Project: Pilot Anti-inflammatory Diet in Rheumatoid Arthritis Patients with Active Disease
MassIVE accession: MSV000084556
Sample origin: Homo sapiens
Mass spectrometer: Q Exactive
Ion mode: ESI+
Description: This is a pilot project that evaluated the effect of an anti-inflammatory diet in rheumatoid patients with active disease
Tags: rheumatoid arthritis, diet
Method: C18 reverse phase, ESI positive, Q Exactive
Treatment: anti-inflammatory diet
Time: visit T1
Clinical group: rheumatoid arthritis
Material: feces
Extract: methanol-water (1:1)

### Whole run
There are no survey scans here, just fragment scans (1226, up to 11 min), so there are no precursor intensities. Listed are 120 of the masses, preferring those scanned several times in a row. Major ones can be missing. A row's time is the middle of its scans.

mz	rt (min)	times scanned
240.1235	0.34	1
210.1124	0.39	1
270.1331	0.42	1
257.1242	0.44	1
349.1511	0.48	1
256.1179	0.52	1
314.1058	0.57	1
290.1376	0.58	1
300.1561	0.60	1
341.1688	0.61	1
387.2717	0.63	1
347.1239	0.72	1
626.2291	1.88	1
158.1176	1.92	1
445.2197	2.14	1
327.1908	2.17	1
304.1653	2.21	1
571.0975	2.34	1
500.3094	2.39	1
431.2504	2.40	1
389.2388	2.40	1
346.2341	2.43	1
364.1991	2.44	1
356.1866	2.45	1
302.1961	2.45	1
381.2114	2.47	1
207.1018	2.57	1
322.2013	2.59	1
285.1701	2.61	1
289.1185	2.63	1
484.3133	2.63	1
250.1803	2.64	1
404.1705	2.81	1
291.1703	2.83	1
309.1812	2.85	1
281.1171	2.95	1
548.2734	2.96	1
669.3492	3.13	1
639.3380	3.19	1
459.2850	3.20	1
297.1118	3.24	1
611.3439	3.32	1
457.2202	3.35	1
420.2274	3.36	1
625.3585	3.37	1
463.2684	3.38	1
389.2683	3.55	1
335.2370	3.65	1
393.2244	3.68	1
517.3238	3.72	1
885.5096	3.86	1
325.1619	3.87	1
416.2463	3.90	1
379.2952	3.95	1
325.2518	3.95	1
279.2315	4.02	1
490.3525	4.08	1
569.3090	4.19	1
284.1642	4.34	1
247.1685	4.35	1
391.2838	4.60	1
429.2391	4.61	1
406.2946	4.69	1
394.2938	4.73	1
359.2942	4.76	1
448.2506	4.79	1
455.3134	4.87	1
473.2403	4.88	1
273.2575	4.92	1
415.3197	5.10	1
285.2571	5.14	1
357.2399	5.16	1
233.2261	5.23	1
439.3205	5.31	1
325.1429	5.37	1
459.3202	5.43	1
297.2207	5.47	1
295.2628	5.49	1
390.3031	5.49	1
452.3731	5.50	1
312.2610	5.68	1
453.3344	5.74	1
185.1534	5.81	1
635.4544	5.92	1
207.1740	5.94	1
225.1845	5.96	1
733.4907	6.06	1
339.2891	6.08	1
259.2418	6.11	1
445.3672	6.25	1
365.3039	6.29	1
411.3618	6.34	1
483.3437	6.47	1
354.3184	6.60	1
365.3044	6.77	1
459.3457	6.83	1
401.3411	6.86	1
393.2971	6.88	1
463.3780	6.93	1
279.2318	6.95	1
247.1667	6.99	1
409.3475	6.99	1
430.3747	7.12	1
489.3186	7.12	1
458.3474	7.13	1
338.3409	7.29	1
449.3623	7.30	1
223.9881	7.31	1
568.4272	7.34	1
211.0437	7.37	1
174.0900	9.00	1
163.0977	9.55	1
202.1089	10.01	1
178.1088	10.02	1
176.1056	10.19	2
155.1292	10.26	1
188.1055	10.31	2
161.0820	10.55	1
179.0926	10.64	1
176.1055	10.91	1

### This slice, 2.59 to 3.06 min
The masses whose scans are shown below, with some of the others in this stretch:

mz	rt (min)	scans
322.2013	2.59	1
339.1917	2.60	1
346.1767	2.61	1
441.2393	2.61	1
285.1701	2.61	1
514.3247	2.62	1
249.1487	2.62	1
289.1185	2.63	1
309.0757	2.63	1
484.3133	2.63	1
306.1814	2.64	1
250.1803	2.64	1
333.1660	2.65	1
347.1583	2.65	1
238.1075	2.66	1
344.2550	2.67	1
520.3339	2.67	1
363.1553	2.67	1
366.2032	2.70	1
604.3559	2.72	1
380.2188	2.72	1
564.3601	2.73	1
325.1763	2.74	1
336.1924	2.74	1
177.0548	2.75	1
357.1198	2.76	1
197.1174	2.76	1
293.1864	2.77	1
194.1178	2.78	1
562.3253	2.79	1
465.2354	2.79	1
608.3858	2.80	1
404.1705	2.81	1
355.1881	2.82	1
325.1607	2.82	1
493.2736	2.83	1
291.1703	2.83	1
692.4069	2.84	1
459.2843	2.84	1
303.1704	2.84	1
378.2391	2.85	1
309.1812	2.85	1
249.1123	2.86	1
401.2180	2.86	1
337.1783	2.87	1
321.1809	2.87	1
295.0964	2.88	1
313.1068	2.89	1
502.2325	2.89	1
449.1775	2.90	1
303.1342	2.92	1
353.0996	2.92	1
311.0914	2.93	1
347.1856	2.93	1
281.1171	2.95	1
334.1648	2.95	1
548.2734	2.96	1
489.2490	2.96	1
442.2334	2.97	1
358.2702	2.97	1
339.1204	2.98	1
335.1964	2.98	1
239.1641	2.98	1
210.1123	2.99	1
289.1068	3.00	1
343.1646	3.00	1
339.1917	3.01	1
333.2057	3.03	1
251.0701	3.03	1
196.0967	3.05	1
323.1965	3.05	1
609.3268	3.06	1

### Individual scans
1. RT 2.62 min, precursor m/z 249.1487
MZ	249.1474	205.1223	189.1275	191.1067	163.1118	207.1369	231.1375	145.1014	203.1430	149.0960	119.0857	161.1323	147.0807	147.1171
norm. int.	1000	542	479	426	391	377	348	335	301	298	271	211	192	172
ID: Composition C15H21O3+; not identified further.
Fragment ions:
  249.1474 C15H21O3+ precursor
  231.1375 C15H19O2+ (loss of H2O)
  205.1223 C13H17O2+ (loss of C2H4O)
  203.1430 C14H19O+ (loss of CH2O2)
  191.1067 C12H15O2+ (loss of C3H6O)
  189.1275 C13H17O+ (loss of C2H4O2)
  163.1118 C11H15O+ (loss of C4H6O2)
  161.1323 C12H17+ (loss of C3H4O3)
  149.0960 C10H13O+ (loss of C5H8O2)
  147.1171 C11H15+ (loss of C4H6O3)
  147.0807 C10H11O+ (loss of C5H10O2)
  145.1014 C11H13+ (loss of C4H8O3)
  119.0857 C9H11+ (loss of C6H10O3)

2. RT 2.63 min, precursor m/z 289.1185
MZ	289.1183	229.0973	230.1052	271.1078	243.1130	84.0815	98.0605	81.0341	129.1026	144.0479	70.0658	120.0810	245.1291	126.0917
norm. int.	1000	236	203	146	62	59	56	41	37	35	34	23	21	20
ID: C15H17N2O4+ fits the precursor's mass; [M+H]+ of C15H16N2O4. Structure not assigned.
Fragment ions:
  289.1183 C15H17N2O4+ precursor
  271.1078 C15H15N2O3+ (loss of H2O)
  245.1291 C14H17N2O2+ (loss of CO2)
  243.1130 C14H15N2O2+ (loss of CH2O2)
  230.1052 C13H14N2O2+•
  229.0973 C13H13N2O2+ (loss of C2H4O2)
  126.0917 C7H12NO+ (loss of C8H5NO3)
  120.0810 C8H10N+ (loss of C7H7NO4)
  98.0605 C5H8NO+ (loss of C10H9NO3)
  84.0815 C5H10N+
  81.0341 C5H5O+
  70.0658 C4H8N+

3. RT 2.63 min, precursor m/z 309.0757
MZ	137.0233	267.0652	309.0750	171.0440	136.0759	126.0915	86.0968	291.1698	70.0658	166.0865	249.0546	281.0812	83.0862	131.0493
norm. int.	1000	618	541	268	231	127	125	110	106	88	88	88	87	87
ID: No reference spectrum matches. Formula: undetermined. Losses from the precursor: C2H2O to 267.0652. Fragments with one fitting formula: 136.0759 C8H10NO+, 126.0915 C7H12NO+, 86.0968 C5H12N+, 83.0862 C6H11+, 70.0658 C4H8N+.

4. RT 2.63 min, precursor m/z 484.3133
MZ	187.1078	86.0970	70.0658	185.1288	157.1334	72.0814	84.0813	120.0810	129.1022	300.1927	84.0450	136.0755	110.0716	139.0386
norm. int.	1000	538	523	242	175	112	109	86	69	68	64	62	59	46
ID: Ion C23H42N5O6+, likely [M+H]+ of C23H41N5O6; structure open. A better scan would help confirm this.
Fragment ions:
  300.1927 C14H26N3O4+ (loss of C9H16N2O2)
  187.1078 C8H15N2O3+
  185.1288 C9H17N2O2+
  157.1334 C8H17N2O+
  139.0386 C7H7O3+
  136.0755 C8H10NO+
  129.1022 C6H13N2O+
  120.0810 C8H10N+
  110.0716 C5H8N3+
  86.0970 C5H12N+
  84.0813 C5H10N+
  84.0450 C4H6NO+
  72.0814 C4H10N+
  70.0658 C4H8N+

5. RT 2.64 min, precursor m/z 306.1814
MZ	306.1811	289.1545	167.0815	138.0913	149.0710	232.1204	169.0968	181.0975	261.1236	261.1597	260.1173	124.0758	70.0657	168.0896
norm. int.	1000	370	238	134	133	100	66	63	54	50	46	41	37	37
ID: Ion formula probably C16H24N3O3+.
Fragment ions:
  306.1811 C16H24N3O3+ precursor
  289.1545 C16H21N2O3+ (loss of NH3)
  261.1597 C15H21N2O2+ (loss of CH3NO)
  261.1236 C14H17N2O3+ (loss of C2H7N)
  232.1204 C13H16N2O2+•
  181.0975 C9H13N2O2+ (loss of C7H11NO)
  169.0968 C8H13N2O2+ (loss of C8H11NO)
  167.0815 C8H11N2O2+ (loss of C8H13NO)
  149.0710 C8H9N2O+ (loss of C8H15NO2)
  138.0913 C8H12NO+ (loss of C8H12N2O2)
  124.0758 C7H10NO+ (loss of C9H14N2O2)
  70.0657 C4H8N+

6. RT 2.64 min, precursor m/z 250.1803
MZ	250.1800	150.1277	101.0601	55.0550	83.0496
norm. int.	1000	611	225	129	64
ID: Composition C15H24NO2+; not identified further.
Fragment ions:
  250.1800 C15H24NO2+ precursor
  150.1277 C10H16N+ (loss of C5H8O2)
  101.0601 C5H9O2+ (loss of C10H15N)
  83.0496 C5H7O+ (loss of C10H17NO)
  55.0550 C4H7+ (loss of C11H17NO2)

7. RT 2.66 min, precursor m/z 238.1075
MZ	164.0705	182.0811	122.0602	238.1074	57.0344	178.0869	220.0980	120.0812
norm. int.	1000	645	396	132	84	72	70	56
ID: Ion C12H16NO4+, likely [M+H]+ of C12H15NO4; structure open.
Ranked candidates for C12H15NO4 [M+H]+:
  CCC(=O)Nc1cc(CCC(=O)O)ccc1O (in silico): 11%
  none of these: 89%
Fragment ions:
  238.1074 C12H16NO4+ precursor
  220.0980 C12H14NO3+ (loss of H2O)
  182.0811 C9H12NO3+ (loss of C3H4O)
  178.0869 C10H12NO2+ (loss of C2H4O2)
  164.0705 C9H10NO2+ (loss of C3H6O2)
  122.0602 C7H8NO+ (loss of C5H8O3)
  120.0812 C8H10N+ (loss of C4H6O4)
  57.0344 C3H5O+ (loss of C9H11NO3)

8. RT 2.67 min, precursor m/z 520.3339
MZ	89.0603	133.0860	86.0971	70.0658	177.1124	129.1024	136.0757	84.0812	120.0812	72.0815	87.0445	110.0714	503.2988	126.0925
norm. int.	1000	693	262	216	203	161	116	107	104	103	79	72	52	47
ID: Composition C22H50NO12+; not identified further. Likely class: Organooxygen compounds.
Fragment ions:
  177.1124 C8H17O4+
  133.0860 C6H13O3+
  89.0603 C4H9O2+
  87.0445 C4H7O2+

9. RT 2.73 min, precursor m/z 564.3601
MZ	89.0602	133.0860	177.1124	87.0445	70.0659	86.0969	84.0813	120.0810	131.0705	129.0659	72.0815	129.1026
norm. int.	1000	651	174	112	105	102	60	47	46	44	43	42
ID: Composition C24H54NO13+; not identified further. Likely class: Organooxygen compounds.
Fragment ions:
  177.1124 C8H17O4+
  133.0860 C6H13O3+
  131.0705 C6H11O3+
  89.0602 C4H9O2+
  87.0445 C4H7O2+

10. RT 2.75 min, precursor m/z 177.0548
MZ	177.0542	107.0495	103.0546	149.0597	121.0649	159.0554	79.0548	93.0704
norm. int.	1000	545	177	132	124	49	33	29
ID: Level 3: related to the [M+H-H2O]+ ion of 3-(2-hydroxyphenyl)propanoate, O=C(O)CCc1ccccc1O, with +CO (+27.9949 Da). (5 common, 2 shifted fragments) That gives C10H9O3+. The scaffold is a hypothesis.
Fragment ions:
  177.0542 C10H9O3+ precursor
  149.0597 C9H9O2+ (loss of CO)
  121.0649 C8H9O+ (loss of C2O2)
  107.0495 C7H7O+ (loss of C3H2O2)
  103.0546 C8H7+ (loss of C2H2O3)
  93.0704 C7H9+ (loss of C3O3)
  79.0548 C6H7+ (loss of C4H2O3)

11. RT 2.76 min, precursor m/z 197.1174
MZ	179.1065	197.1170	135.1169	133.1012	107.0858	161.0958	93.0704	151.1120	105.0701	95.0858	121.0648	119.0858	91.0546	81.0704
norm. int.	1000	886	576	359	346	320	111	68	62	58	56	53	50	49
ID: C11H16O3, seen as [M+H]+. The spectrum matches Loliolide, CC1(C)CC(O)CC2(C)OC(=O)C=C12 (MSI level 2).
Fragment ions:
  197.1170 C11H17O3+ precursor
  179.1065 C11H15O2+ (loss of H2O)
  161.0958 C11H13O+ (loss of 2 H2O)
  151.1120 C10H15O+ (loss of CH2O2)
  135.1169 C10H15+ (loss of CH2O3)
  133.1012 C10H13+ (loss of CH2O2 + H2O)
  121.0648 C8H9O+ (loss of C3H8O2)
  119.0858 C9H11+ (loss of C2H6O3)
  107.0858 C8H11+ (loss of C3H6O3)
  105.0701 C8H9+ (loss of C3H8O3)
  95.0858 C7H11+ (loss of C4H6O3)
  93.0704 C7H9+ (loss of C4H8O3)
  91.0546 C7H7+ (loss of C4H10O3)
  81.0704 C6H9+ (loss of C5H8O3)

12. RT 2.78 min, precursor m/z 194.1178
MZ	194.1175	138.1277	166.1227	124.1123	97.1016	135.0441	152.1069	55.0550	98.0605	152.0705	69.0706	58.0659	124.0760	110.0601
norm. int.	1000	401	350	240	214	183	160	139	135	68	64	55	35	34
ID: Composition C11H16NO2+; not identified further.
Fragment ions:
  194.1175 C11H16NO2+ precursor
  166.1227 C10H16NO+ (loss of CO)
  152.1069 C9H14NO+ (loss of C2H2O)
  152.0705 C8H10NO2+ (loss of C3H6)
  138.1277 C9H16N+ (loss of C2O2)
  135.0441 C8H7O2+ (loss of C3H9N)
  124.1123 C8H14N+ (loss of C3H2O2)
  124.0760 C7H10NO+ (loss of C4H6O)
  110.0601 C6H8NO+ (loss of C5H8O)
  98.0605 C5H8NO+ (loss of C6H8O)
  97.1016 C7H13+ (loss of C4H3NO2)
  69.0706 C5H9+ (loss of C6H7NO2)
  58.0659 C3H8N+ (loss of C8H8O2)
  55.0550 C4H7+ (loss of C7H9NO2)

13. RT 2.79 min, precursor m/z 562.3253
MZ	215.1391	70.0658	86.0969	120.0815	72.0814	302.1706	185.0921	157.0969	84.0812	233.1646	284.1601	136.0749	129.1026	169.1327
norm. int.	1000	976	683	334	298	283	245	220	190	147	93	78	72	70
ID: Composition C28H44N5O7+; not identified further. Likely class: Polypeptides.
Fragment ions:
  302.1706 C13H24N3O5+
  284.1601 C13H22N3O4+
  233.1646 C14H21N2O+
  215.1391 C10H19N2O3+
  185.0921 C8H13N2O3+
  157.0969 C7H13N2O2+
  129.1026 C6H13N2O+
  120.0815 C8H10N+
  86.0969 C5H12N+
  84.0812 C5H10N+
  72.0814 C4H10N+
  70.0658 C4H8N+

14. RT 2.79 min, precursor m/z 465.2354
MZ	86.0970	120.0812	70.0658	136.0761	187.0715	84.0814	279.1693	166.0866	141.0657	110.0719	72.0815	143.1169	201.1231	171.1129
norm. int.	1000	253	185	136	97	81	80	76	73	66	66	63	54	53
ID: Ion C22H33N4O7+, likely [M+H]+ of C22H32N4O7; structure open.
Fragment ions:
  201.1231 C9H17N2O3+
  187.0715 C7H11N2O4+
  171.1129 C8H15N2O2+
  166.0866 C9H12NO2+
  141.0657 C6H9N2O2+
  136.0761 C8H10NO+
  120.0812 C8H10N+
  110.0719 C5H8N3+
  86.0970 C5H12N+
  84.0814 C5H10N+
  72.0815 C4H10N+
  70.0658 C4H8N+

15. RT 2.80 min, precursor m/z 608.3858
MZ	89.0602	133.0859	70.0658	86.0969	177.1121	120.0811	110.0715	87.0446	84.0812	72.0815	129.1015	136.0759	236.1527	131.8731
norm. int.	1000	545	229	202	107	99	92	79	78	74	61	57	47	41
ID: Composition C26H58NO14+; not identified further.
Fragment ions:
  177.1121 C8H17O4+
  133.0859 C6H13O3+
  89.0602 C4H9O2+
  87.0446 C4H7O2+

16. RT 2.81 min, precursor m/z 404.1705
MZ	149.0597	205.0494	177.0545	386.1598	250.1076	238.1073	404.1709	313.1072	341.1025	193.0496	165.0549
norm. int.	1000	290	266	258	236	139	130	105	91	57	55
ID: Composition C21H26NO7+; not identified further.
Fragment ions:
  404.1709 C21H26NO7+ precursor
  386.1598 C21H24NO6+ (loss of H2O)
  341.1025 C19H17O6+
  313.1072 C18H17O5+ (loss of C3H9NO2)
  250.1076 C13H16NO4+ (loss of C8H10O3)
  238.1073 C12H16NO4+ (loss of C9H10O3)
  205.0494 C11H9O4+ (loss of C10H17NO3)
  193.0496 C10H9O4+
  177.0545 C10H9O3+
  165.0549 C9H9O3+
  149.0597 C9H9O2+

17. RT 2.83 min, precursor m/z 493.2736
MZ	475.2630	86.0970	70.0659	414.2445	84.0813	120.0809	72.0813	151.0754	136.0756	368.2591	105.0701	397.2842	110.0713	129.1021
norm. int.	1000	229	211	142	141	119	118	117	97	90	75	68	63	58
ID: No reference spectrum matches. Candidate ion formulas, none certain: C26H41N2O5S+, score 0.23. Losses from the precursor: H2O to 475.2630. Fragments with one fitting formula: 136.0756 C8H10NO+, 120.0809 C8H10N+, 110.0713 C5H8N3+, 105.0701 C8H9+, 86.0970 C5H12N+, 84.0813 C5H10N+, 72.0813 C4H10N+, 70.0659 C4H8N+.

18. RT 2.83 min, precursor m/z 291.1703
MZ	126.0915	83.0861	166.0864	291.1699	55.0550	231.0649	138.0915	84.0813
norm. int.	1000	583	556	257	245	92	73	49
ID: Ion formula probably C16H23N2O3+.
Fragment ions:
  291.1699 C16H23N2O3+ precursor
  166.0864 C9H12NO2+ (loss of C7H11NO)
  138.0915 C8H12NO+ (loss of C8H11NO2)
  126.0915 C7H12NO+ (loss of C9H11NO2)
  84.0813 C5H10N+
  83.0861 C6H11+
  55.0550 C4H7+

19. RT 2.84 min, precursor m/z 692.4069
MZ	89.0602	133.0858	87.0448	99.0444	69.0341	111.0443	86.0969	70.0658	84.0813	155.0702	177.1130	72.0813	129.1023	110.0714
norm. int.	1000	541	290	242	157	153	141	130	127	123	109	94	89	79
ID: Ion C30H62NO16+, likely [M+NH4]+ of C30H58O16; structure open.
Ranked candidates for C30H58O16 [M+NH4]+:
  OCCOCCOCCOCCOCCOCCOC1COC2C(OCCOCCOCCOCCOCCOCCO)COC12 (in silico): 13%
  O=C(O)CCCCC(=O)OCCOCCOCCOCCOCCOCCOCCOCCOCCOCCOCCOCCO: 5%
  O=C(CCCCC(=O)OCCOCCOCCOCCOCCOCCO)OCCOCCOCCOCCOCCOCCO (in silico): 3%
  none of these: 79%
Fragment ions:
  177.1130 C8H17O4+
  155.0702 C8H11O3+
  133.0858 C6H13O3+
  111.0443 C6H7O2+
  99.0444 C5H7O2+
  89.0602 C4H9O2+
  87.0448 C4H7O2+
  69.0341 C4H5O+

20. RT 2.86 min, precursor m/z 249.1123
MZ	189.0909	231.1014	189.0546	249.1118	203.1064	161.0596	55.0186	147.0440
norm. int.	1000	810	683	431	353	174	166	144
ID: Composition C14H17O4+; not identified further.
Fragment ions:
  249.1118 C14H17O4+ precursor
  231.1014 C14H15O3+ (loss of H2O)
  203.1064 C13H15O2+ (loss of CH2O2)
  189.0909 C12H13O2+ (loss of C2H4O2)
  189.0546 C11H9O3+ (loss of C3H8O)
  161.0596 C10H9O2+ (loss of C4H8O2)
  147.0440 C9H7O2+ (loss of C5H10O2)
  55.0186 C3H3O+ (loss of C11H14O3)

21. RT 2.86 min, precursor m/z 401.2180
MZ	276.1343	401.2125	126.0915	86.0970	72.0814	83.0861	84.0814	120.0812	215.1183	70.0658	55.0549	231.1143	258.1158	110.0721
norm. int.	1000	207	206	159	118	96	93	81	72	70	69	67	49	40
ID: Ion formula probably C21H29N4O4+. Another ion of the same compound would help confirm this.
Fragment ions:
  276.1343 C14H18N3O3+ (loss of C7H11NO)
  215.1183 C13H15N2O+ (loss of C8H14N2O3)
  126.0915 C7H12NO+
  120.0812 C8H10N+
  110.0721 C5H8N3+
  86.0970 C5H12N+
  84.0814 C5H10N+
  83.0861 C6H11+
  72.0814 C4H10N+
  70.0658 C4H8N+
  55.0549 C4H7+

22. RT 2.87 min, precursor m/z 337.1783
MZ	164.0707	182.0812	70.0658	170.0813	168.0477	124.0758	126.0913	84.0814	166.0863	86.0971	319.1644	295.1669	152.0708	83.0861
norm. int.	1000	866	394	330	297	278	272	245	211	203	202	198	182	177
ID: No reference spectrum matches. Candidate ion formulas, none certain: C14H29N2O5S+, score 0.83. Top candidate: [M+H]+ of C14H28N2O5S. If C14H29N2O5S+: fragments: 182.0812 C9H12NO3+, 170.0813 C8H12NO3+, 168.0477 C8H10NOS+, 166.0863 C9H12NO2+, 164.0707 C9H10NO2+, 152.0708 C8H10NO2+, 126.0913 C7H12NO+, 124.0758 C7H10NO+, 86.0971 C5H12N+, 84.0814 C5H10N+, 83.0861 C6H11+, 70.0658 C4H8N+.

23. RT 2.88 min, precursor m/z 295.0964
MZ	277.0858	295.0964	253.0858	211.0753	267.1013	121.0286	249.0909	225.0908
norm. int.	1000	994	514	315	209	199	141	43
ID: Composition C18H15O4+; not identified further.
Fragment ions:
  295.0964 C18H15O4+ precursor
  277.0858 C18H13O3+ (loss of H2O)
  267.1013 C17H15O3+ (loss of CO)
  253.0858 C16H13O3+ (loss of C2H2O)
  249.0909 C17H13O2+ (loss of CH2O2)
  225.0908 C15H13O2+ (loss of C3H2O2)
  211.0753 C14H11O2+ (loss of C4H4O2)
  121.0286 C7H5O2+ (loss of C11H10O2)

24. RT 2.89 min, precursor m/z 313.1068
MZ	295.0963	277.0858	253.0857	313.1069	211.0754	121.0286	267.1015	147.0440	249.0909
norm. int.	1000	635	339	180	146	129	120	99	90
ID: Ion C18H17O5+, likely [M+H]+ of C18H16O5; structure open.
Fragment ions:
  313.1069 C18H17O5+ precursor
  295.0963 C18H15O4+ (loss of H2O)
  277.0858 C18H13O3+ (loss of 2 H2O)
  267.1015 C17H15O3+ (loss of CH2O2)
  253.0857 C16H13O3+ (loss of C2H4O2)
  249.0909 C17H13O2+ (loss of CH2O2 + H2O)
  211.0754 C14H11O2+ (loss of C4H6O3)
  147.0440 C9H7O2+ (loss of C9H10O3)
  121.0286 C7H5O2+ (loss of C11H12O3)

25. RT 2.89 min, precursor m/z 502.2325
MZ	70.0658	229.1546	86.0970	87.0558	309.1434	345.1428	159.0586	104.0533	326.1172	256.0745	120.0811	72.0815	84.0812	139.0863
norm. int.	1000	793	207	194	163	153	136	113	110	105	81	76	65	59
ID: Ion C21H36N5O7S+, likely [M+H]+ of C21H35N5O7S; structure open. Likely class: Polypeptides.
Fragment ions:
  326.1172 C14H20N3O4S+ (loss of C7H16N2O3)
  229.1546 C11H21N2O3+
  159.0586 C6H11N2OS+
  139.0863 C7H11N2O+
  120.0811 C8H10N+
  104.0533 C4H10NS+
  87.0558 C3H7N2O+
  86.0970 C5H12N+
  84.0812 C5H10N+
  72.0815 C4H10N+
  70.0658 C4H8N+

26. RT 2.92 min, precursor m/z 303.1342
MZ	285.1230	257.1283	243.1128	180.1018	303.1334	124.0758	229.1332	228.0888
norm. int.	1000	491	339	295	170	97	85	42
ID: Ion C16H19N2O4+, likely [M+H]+ of C16H18N2O4; structure open.
Ranked candidates for C16H18N2O4 [M+H]+:
  C=CC1=C(C)C(=CC2=C(C)C(CCC(=O)O)C(=O)N2)NC1=O: 38%
  C=CC1=C(C)C(=O)NC1=CC1=C(C)C(CCC(=O)O)C(=O)N1: 35%
  none of these: 27%
Fragment ions:
  303.1334 C16H19N2O4+ precursor
  285.1230 C16H17N2O3+ (loss of H2O)
  257.1283 C15H17N2O2+ (loss of CH2O2)
  243.1128 C14H15N2O2+ (loss of C2H4O2)
  229.1332 C14H17N2O+ (loss of C2H2O3)
  180.1018 C10H14NO2+ (loss of C6H5NO2)
  124.0758 C7H10NO+ (loss of C9H9NO3)

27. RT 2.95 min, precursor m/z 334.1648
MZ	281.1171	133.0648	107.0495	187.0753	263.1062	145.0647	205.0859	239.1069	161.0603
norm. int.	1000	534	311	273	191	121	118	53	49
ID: Ion C18H24NO5+, likely [M+NH4]+ of C18H20O5; structure open.
Fragment ions:
  281.1171 C18H17O3+ (loss of 2 H2O + NH3)
  263.1062 C18H15O2+
  239.1069 C16H15O2+
  205.0859 C12H13O3+ (loss of C6H11NO2)
  187.0753 C12H11O2+ (loss of C6H13NO3)
  161.0603 C10H9O2+ (loss of C8H15NO3)
  145.0647 C10H9O+ (loss of C8H15NO4)
  133.0648 C9H9O+
  107.0495 C7H7O+

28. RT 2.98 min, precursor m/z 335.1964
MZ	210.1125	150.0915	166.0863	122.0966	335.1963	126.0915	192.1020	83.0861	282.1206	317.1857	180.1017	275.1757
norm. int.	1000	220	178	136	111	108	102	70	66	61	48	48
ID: Ion formula probably C18H27N2O4+.
Fragment ions:
  335.1963 C18H27N2O4+ precursor
  317.1857 C18H25N2O3+ (loss of H2O)
  275.1757 C16H23N2O2+ (loss of C2H4O2)
  210.1125 C11H16NO3+ (loss of C7H11NO)
  192.1020 C11H14NO2+ (loss of C7H13NO2)
  180.1017 C10H14NO2+ (loss of C8H13NO2)
  166.0863 C9H12NO2+ (loss of C9H15NO2)
  150.0915 C9H12NO+ (loss of C9H15NO3)
  126.0915 C7H12NO+
  122.0966 C8H12N+
  83.0861 C6H11+

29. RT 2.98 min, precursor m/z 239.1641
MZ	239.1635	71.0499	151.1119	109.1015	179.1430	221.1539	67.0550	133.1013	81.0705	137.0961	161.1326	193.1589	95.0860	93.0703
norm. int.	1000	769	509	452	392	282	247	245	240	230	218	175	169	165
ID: Composition C14H23O3+; not identified further.
Fragment ions:
  239.1635 C14H23O3+ precursor
  221.1539 C14H21O2+ (loss of H2O)
  193.1589 C13H21O+ (loss of CH2O2)
  179.1430 C12H19O+ (loss of C2H4O2)
  161.1326 C12H17+ (loss of C2H6O3)
  151.1119 C10H15O+ (loss of C4H8O2)
  137.0961 C9H13O+ (loss of C5H10O2)
  133.1013 C10H13+ (loss of C4H10O3)
  109.1015 C8H13+ (loss of C6H10O3)
  95.0860 C7H11+ (loss of C7H12O3)
  93.0703 C7H9+ (loss of C7H14O3)
  81.0705 C6H9+ (loss of C8H14O3)
  71.0499 C4H7O+ (loss of C10H16O2)
  67.0550 C5H7+ (loss of C9H16O3)

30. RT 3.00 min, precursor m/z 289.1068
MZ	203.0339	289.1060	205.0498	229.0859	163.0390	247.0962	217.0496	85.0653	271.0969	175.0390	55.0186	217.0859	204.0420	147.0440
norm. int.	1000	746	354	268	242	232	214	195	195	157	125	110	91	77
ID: Composition C16H17O5+; not identified further. Likely class: Coumarins and derivatives.
Fragment ions:
  289.1060 C16H17O5+ precursor
  271.0969 C16H15O4+ (loss of H2O)
  247.0962 C14H15O4+ (loss of C2H2O)
  229.0859 C14H13O3+ (loss of C2H4O2)
  217.0859 C13H13O3+ (loss of C3H4O2)
  217.0496 C12H9O4+ (loss of C4H8O)
  205.0498 C11H9O4+ (loss of C5H8O)
  203.0339 C11H7O4+ (loss of C5H10O)
  175.0390 C10H7O3+ (loss of C6H10O2)
  163.0390 C9H7O3+ (loss of C7H10O2)
  147.0440 C9H7O2+ (loss of C7H10O3)
  85.0653 C5H9O+
  55.0186 C3H3O+

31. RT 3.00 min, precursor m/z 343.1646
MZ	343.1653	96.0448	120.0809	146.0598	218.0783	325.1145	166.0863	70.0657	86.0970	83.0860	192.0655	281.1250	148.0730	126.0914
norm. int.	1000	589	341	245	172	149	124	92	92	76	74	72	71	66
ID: Composition C19H23N2O4+; not identified further.
Fragment ions:
  343.1653 C19H23N2O4+ precursor
  192.0655 C10H10NO3+ (loss of C9H13NO)
  166.0863 C9H12NO2+ (loss of C10H11NO2)
  146.0598 C9H8NO+ (loss of C10H15NO3)
  126.0914 C7H12NO+
  120.0809 C8H10N+
  96.0448 C5H6NO+
  86.0970 C5H12N+
  83.0860 C6H11+
  70.0657 C4H8N+

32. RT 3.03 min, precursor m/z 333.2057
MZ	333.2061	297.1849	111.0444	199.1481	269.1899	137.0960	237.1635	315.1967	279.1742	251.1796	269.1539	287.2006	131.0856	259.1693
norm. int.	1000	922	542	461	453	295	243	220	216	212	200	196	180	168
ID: Composition C20H29O4+; not identified further.
Fragment ions:
  333.2061 C20H29O4+ precursor
  315.1967 C20H27O3+ (loss of H2O)
  297.1849 C20H25O2+ (loss of 2 H2O)
  287.2006 C19H27O2+ (loss of CH2O2)
  279.1742 C20H23O+ (loss of 3 H2O)
  269.1899 C19H25O+ (loss of CH2O2 + H2O)
  269.1539 C18H21O2+
  259.1693 C17H23O2+ (loss of C3H6O2)
  251.1796 C19H23+
  237.1635 C18H21+
  199.1481 C15H19+ (loss of C5H10O4)
  137.0960 C9H13O+ (loss of C11H16O3)
  131.0856 C10H11+
  111.0444 C6H7O2+

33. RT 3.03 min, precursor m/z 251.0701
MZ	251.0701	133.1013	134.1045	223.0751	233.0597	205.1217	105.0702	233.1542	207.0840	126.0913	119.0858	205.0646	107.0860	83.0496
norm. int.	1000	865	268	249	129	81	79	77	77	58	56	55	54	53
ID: Composition C16H11O3+; not identified further. A better scan would help confirm this.

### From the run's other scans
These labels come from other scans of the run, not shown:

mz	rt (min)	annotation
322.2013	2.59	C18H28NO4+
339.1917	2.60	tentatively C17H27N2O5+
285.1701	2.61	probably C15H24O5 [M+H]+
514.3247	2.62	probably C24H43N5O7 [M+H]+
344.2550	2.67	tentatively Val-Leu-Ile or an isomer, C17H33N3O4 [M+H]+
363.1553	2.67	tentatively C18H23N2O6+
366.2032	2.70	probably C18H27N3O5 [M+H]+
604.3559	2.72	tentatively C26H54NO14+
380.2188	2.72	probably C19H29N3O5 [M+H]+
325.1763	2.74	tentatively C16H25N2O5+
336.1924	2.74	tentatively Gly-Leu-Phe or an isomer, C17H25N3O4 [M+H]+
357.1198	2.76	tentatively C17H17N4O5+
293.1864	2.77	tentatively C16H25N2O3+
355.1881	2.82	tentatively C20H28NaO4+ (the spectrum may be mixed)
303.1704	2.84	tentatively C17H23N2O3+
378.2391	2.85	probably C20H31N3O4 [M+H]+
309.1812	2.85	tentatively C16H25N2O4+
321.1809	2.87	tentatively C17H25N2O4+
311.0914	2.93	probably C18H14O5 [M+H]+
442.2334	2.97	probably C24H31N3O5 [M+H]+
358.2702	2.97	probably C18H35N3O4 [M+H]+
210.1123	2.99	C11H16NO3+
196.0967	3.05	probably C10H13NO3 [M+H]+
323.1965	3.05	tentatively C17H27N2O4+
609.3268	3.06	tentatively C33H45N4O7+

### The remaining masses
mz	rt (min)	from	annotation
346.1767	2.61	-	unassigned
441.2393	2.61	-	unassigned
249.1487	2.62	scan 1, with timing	probably [M+H-2H2O]+ of the molecule that gives 285.1701 (C15H24O5)
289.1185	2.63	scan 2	probably C15H16N2O4 [M+H]+
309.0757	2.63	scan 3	unassigned
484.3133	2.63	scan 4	probably C23H41N5O6 [M+H]+
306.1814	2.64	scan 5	tentatively C16H24N3O3+
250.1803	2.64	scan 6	C15H24NO2+
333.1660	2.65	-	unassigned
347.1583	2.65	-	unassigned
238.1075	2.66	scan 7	probably C12H15NO4 [M+H]+
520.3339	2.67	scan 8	C22H50NO12+
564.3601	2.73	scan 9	C24H54NO13+
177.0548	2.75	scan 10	C10H9O3+
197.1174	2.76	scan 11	putatively Loliolide, C11H16O3 [M+H]+
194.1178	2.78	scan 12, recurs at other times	C11H16NO2+ (perhaps background, or a peak's tail)
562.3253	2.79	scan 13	C28H44N5O7+
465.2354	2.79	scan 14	probably C22H32N4O7 [M+H]+
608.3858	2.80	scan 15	C26H58NO14+
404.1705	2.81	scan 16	C21H26NO7+
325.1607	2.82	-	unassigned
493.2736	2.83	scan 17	unassigned
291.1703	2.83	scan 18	tentatively C16H23N2O3+
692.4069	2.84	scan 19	probably C30H58O16 [M+NH4]+
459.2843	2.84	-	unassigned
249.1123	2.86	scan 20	C14H17O4+
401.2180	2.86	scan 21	tentatively C21H29N4O4+
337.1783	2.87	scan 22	unassigned
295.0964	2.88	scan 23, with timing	probably [M+H-H2O]+ of the molecule that gives 313.1068 (C18H16O5)
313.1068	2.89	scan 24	probably C18H16O5 [M+H]+
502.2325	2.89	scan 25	probably C21H35N5O7S [M+H]+
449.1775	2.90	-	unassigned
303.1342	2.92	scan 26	probably C16H18N2O4 [M+H]+
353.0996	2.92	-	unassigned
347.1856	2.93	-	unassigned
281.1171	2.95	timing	probably [M+H-2H2O]+ of the molecule that gives 334.1648 (C18H20O5)
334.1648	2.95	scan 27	probably C18H20O5 [M+NH4]+
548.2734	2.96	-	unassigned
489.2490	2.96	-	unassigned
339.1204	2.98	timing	probably [M+Na]+ of the molecule that gives 334.1648 (C18H20O5)
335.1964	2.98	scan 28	tentatively C18H27N2O4+
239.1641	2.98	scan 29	C14H23O3+
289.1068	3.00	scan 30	C16H17O5+
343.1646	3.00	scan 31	C19H23N2O4+
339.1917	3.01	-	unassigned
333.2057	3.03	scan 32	C20H29O4+
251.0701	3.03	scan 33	probably C16H11O3+

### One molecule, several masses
- At 2.61 min, 2 masses probably come from one molecule, C15H24O5: 285.1701 [M+H]+ and 249.1487 [M+H-2H2O]+.
- At 2.89 min, 2 masses probably come from one molecule, C18H16O5: 313.1068 [M+H]+ and 295.0964 [M+H-H2O]+.
- At 2.95 min, 3 masses probably come from one molecule, C18H20O5: 334.1648 [M+NH4]+, 339.1204 [M+Na]+ and 281.1171 [M+H-2H2O]+.